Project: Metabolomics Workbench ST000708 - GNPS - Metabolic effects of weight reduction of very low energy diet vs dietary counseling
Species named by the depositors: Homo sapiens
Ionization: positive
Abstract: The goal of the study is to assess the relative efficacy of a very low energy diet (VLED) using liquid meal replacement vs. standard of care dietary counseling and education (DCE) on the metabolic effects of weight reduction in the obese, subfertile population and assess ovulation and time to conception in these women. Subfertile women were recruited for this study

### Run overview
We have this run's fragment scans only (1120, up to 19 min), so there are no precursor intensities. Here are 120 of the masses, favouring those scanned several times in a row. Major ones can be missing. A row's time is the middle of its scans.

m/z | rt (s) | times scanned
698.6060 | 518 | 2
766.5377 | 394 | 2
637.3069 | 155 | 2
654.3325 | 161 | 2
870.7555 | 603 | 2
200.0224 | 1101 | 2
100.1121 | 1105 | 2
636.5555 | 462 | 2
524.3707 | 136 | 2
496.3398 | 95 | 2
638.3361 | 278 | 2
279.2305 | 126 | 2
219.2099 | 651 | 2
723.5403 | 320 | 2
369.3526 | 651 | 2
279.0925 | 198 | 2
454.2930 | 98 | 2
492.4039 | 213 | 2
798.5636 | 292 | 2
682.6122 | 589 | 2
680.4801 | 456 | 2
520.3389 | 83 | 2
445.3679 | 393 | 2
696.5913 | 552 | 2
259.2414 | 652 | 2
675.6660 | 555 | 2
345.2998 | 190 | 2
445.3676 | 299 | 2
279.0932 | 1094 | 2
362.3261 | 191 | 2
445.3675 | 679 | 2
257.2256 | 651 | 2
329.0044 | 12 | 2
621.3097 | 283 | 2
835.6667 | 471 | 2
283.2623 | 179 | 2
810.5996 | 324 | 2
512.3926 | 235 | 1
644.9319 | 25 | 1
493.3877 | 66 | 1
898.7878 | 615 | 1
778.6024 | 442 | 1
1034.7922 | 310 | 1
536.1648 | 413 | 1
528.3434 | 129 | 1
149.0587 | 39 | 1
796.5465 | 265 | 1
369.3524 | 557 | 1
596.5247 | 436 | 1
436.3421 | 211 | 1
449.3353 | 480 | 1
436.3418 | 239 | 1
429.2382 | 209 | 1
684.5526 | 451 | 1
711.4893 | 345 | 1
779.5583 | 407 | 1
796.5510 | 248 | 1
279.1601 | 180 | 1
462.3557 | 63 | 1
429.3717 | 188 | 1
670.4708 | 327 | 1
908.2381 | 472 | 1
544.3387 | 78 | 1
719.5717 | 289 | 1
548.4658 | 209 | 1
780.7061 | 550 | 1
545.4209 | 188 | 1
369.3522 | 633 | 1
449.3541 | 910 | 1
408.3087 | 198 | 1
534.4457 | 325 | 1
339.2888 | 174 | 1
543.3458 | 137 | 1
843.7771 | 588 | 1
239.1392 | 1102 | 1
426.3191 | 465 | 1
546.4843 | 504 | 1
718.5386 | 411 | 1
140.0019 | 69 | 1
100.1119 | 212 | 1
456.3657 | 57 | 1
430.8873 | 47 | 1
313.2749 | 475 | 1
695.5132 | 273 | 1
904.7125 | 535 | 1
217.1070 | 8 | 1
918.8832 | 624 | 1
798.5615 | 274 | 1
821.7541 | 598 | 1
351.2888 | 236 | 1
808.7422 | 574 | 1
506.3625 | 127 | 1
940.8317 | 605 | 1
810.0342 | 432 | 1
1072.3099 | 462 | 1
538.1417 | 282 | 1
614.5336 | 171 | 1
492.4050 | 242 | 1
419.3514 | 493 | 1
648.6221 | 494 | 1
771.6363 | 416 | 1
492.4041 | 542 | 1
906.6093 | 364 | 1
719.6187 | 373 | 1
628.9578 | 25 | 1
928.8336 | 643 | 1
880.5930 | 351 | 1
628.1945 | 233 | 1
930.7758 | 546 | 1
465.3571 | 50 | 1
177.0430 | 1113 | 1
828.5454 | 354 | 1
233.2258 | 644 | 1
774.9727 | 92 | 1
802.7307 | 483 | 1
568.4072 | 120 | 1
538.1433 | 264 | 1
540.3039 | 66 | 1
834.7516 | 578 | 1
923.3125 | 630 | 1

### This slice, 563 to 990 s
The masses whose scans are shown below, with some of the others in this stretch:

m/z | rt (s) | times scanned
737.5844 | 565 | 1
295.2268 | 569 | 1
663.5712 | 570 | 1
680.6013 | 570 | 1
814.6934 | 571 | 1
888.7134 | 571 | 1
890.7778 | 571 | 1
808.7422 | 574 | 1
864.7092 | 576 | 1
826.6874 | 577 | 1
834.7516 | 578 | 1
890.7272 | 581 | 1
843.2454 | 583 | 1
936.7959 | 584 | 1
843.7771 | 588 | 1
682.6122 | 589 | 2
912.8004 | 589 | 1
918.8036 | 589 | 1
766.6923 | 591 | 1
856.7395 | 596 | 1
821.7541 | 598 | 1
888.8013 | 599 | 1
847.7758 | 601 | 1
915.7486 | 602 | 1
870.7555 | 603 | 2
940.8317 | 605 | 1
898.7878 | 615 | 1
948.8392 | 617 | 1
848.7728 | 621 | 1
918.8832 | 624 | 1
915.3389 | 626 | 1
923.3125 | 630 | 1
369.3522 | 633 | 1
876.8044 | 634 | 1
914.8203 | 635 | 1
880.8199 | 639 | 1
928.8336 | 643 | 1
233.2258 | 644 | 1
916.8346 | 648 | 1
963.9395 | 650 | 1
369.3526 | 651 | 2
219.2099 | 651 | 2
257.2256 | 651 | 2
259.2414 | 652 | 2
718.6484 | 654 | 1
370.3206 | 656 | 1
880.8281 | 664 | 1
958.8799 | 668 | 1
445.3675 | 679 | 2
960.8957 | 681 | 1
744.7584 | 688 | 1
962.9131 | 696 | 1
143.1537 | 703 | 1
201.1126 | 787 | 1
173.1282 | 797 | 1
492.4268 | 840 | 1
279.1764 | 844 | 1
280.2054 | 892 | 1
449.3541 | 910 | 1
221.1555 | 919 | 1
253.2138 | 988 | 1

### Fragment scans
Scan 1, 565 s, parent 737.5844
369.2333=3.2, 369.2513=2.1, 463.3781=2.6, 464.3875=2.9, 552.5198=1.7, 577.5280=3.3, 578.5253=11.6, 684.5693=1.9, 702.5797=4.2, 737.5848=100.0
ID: Ion formula probably C49H78NaO3+. This ion alone may not settle the call.

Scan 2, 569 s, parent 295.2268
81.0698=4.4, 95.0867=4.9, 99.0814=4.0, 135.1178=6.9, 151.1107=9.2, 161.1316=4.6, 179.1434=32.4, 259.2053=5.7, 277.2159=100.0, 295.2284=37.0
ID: Composition C18H31O3+; not identified further. (p = 1.00).
Annotated peaks: 81.0698 C6H9+; 95.0867 C7H11+; 99.0814 C6H11O+; 135.1178 C10H15+; 151.1107 C10H15O+; 161.1316 C12H17+; 179.1434 C12H19O+; 259.2053 C18H27O+; 277.2159 C18H29O2+; 295.2284 precursor

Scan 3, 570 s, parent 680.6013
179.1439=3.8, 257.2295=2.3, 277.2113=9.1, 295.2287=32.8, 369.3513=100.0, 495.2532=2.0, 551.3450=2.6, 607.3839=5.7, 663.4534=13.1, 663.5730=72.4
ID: Composition C45H78NO3+; not identified further. (p = 1.00). Likely class: Steroids and steroid derivatives.
Annotated peaks: 369.3513 C27H45+; 663.5730 C45H75O3+

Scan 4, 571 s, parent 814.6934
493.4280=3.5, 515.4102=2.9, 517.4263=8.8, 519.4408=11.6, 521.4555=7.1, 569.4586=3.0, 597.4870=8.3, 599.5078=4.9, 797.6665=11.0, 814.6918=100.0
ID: Composition C51H92NO6+; not identified further. (p = 0.97). Likely class: Glycerolipids.
Annotated peaks: 515.4102 C33H55O4+; 517.4263 C33H57O4+; 519.4408 C33H59O4+; 521.4555 C33H61O4+; 569.4586 C37H61O4+; 597.4870 C39H65O4+; 797.6665 C51H89O6+; 814.6918 precursor

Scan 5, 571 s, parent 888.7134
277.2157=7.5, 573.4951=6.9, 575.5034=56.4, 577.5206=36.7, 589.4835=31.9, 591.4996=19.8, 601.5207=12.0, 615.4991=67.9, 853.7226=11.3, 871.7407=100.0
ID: Composition C57H94NO6+; not identified further. (p = 0.98). Likely class: Glycerolipids.
Annotated peaks: 277.2157 C18H29O2+; 575.5034 C37H67O4+; 577.5206 C37H69O4+; 589.4835 C37H65O5+; 591.4996 C37H67O5+; 601.5207 C39H69O4+; 615.4991 C39H67O5+

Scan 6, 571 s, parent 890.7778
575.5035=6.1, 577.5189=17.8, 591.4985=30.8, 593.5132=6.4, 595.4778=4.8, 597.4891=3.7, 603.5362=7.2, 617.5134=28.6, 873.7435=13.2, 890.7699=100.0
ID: Precursor ion composition C55H104NO7+; no structure assigned.
Annotated peaks: 575.5035 C37H67O4+; 577.5189 C37H69O4+; 591.4985 C37H67O5+; 593.5132 C37H69O5+; 595.4778 C35H65NO6+•; 603.5362 C39H71O4+; 617.5134 C39H69O5+; 890.7699 precursor

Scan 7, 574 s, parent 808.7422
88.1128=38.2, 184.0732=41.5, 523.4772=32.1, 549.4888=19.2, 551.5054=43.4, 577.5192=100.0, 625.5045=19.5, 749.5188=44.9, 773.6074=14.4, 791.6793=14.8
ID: Precursor ion composition C50H98NO6+; no structure assigned.
Annotated peaks: 88.1128 C5H14N+; 549.4888 C35H65O4+; 551.5054 C35H67O4+; 577.5192 C37H69O4+

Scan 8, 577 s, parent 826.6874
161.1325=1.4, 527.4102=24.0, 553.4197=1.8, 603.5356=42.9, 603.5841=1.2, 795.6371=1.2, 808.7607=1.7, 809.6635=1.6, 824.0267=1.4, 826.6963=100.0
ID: Ion formula probably C52H92NO6+.
Annotated peaks: 527.4102 C34H55O4+; 603.5356 C39H71O4+; 826.6963 precursor

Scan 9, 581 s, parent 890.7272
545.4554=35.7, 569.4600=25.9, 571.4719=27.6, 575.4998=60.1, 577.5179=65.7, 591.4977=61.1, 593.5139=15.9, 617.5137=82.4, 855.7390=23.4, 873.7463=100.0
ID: Composition C57H96NO6+; not identified further. (p = 0.96). Likely class: Glycerolipids.
Annotated peaks: 545.4554 C35H61O4+; 571.4719 C37H63O4+; 575.4998 C37H67O4+; 577.5179 C37H69O4+; 591.4977 C37H67O5+; 593.5139 C37H69O5+; 617.5137 C39H69O5+

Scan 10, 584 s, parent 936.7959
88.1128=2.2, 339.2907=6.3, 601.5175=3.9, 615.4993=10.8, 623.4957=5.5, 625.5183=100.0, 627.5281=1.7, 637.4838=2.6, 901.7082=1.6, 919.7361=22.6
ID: Likely formula C60H102O6 ([M+NH4]+, ion C60H106NO6+). (p = 0.81).
Annotated peaks: 339.2907 C21H39O3+; 615.4993 C39H67O5+; 625.5183 C41H69O4+

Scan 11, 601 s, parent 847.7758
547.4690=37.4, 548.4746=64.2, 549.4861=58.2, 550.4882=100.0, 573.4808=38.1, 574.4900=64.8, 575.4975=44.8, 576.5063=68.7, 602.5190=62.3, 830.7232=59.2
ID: Ion formula probably C54H103O6+.

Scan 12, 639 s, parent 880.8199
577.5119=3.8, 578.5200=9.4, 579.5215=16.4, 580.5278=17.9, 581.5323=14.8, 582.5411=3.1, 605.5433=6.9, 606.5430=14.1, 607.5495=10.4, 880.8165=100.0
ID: Ion formula probably C55H108NO6+. The selected precursor is its M+2 isotope peak. (p = 0.52)

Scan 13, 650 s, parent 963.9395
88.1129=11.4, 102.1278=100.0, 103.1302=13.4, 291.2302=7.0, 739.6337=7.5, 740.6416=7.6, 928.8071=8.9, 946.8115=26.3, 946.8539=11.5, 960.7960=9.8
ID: By mass alone: 102.1278 C6H16N+, 88.1129 C5H14N+.

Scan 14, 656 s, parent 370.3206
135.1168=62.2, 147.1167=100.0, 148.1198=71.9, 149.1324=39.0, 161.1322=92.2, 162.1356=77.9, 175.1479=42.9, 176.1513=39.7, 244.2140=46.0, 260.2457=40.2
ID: By mass alone: 161.1322 C12H17+, 149.1324 C11H17+, 147.1167 C11H15+, 135.1168 C10H15+.

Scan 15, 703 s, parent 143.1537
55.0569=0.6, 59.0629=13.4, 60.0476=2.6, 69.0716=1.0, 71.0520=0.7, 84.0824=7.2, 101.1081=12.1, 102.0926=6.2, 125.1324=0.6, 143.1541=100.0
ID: Ion formula probably C8H19N2+. The call may need more than this one scan.

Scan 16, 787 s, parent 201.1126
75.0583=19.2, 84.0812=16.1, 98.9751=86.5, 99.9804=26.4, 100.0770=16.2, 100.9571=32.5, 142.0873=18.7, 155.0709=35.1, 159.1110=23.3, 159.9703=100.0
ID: Neutral losses: C2H6O to 155.0709. By mass alone: 155.0709 C8H11O3+, 142.0873 C7H12NO2+, 84.0812 C5H10N+.

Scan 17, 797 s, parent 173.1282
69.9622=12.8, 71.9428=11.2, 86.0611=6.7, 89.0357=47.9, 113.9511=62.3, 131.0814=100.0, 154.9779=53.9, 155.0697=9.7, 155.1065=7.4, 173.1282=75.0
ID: Ion formula probably C8H17N2O2+. (p = 0.66).
Annotated peaks: 86.0611 C4H8NO+; 89.0357 C2H5N2O2+; 131.0814 C5H11N2O2+; 173.1282 precursor
Candidates for C8H16N2O2 [M+H]+, with the chance of each: N,N'-di(propan-2-yl)oxamide, CC(C)NC(=O)C(=O)NC(C)C 0.40; not listed 0.60

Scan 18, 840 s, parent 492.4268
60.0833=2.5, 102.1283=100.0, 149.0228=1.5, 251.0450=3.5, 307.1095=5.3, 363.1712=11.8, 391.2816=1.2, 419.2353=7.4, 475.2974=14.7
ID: Candidate ion formulas, none certain: C27H58NO6+, score 0.38. By mass alone: 102.1283 C6H16N+.

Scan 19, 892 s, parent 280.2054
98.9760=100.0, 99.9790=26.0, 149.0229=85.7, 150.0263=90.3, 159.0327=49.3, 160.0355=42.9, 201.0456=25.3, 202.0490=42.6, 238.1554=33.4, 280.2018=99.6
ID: Not annotated.

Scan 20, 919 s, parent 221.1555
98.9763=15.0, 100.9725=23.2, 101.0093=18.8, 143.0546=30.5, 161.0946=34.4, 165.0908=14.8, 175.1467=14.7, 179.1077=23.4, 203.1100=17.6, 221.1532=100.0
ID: Ion formula probably C14H21O2+. The call may need more than this one scan.

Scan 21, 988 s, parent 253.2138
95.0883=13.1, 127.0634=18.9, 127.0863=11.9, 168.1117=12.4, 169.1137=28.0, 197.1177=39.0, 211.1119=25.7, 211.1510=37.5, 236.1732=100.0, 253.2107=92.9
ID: Not annotated.

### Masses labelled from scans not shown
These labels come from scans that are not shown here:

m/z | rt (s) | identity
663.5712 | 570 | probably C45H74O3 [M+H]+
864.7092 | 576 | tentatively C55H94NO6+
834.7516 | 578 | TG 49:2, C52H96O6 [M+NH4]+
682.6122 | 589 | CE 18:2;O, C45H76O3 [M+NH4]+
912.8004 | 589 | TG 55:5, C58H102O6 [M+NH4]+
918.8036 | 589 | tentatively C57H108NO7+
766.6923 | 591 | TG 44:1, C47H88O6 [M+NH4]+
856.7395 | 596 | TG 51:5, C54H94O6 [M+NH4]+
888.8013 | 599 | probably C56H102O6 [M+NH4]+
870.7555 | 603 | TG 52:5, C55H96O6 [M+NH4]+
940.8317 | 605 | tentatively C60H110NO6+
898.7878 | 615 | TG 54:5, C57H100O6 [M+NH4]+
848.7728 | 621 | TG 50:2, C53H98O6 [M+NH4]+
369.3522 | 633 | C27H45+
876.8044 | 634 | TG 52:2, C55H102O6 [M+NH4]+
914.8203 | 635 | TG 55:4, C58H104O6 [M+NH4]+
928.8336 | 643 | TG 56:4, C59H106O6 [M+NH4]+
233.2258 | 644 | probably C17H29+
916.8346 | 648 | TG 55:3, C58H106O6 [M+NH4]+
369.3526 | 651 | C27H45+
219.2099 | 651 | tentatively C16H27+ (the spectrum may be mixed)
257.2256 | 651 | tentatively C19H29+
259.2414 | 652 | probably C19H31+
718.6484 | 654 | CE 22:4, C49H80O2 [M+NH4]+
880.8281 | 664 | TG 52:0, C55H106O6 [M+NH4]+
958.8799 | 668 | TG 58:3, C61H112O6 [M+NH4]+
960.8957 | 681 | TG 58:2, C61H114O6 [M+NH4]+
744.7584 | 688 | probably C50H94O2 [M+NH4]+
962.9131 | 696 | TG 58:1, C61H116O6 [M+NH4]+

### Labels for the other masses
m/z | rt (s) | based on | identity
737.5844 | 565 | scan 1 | tentatively C49H78NaO3+
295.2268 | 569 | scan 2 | C18H31O3+
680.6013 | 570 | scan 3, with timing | probably [M+NH4]+ of the molecule that gives 663.5712 (C45H74O3)
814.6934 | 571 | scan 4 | C51H92NO6+
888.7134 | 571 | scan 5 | C57H94NO6+
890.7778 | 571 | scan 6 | C55H104NO7+
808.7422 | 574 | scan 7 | C50H98NO6+
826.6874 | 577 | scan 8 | tentatively C52H92NO6+
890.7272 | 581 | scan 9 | C57H96NO6+
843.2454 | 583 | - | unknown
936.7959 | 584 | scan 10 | probably C60H102O6 [M+NH4]+
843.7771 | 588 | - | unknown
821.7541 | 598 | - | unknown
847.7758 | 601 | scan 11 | tentatively C54H103O6+
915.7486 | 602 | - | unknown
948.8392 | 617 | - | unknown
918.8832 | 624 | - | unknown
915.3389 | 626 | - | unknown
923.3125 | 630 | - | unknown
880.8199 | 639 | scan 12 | perhaps an isotope peak of C55H108NO6+
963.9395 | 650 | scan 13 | unknown
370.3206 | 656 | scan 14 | unknown
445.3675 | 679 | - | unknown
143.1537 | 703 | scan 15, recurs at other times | tentatively C8H19N2+ (perhaps background, or a peak's tail)
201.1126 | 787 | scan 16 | unknown
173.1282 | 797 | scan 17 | tentatively C8H17N2O2+
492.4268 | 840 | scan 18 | unknown
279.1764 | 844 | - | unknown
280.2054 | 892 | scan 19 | unknown
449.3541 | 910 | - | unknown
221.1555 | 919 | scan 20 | tentatively C14H21O2+
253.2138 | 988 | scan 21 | unknown

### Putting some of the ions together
- At 570 s, 2 masses probably come from one molecule, C45H74O3: 663.5712 [M+H]+ and 680.6013 [M+NH4]+.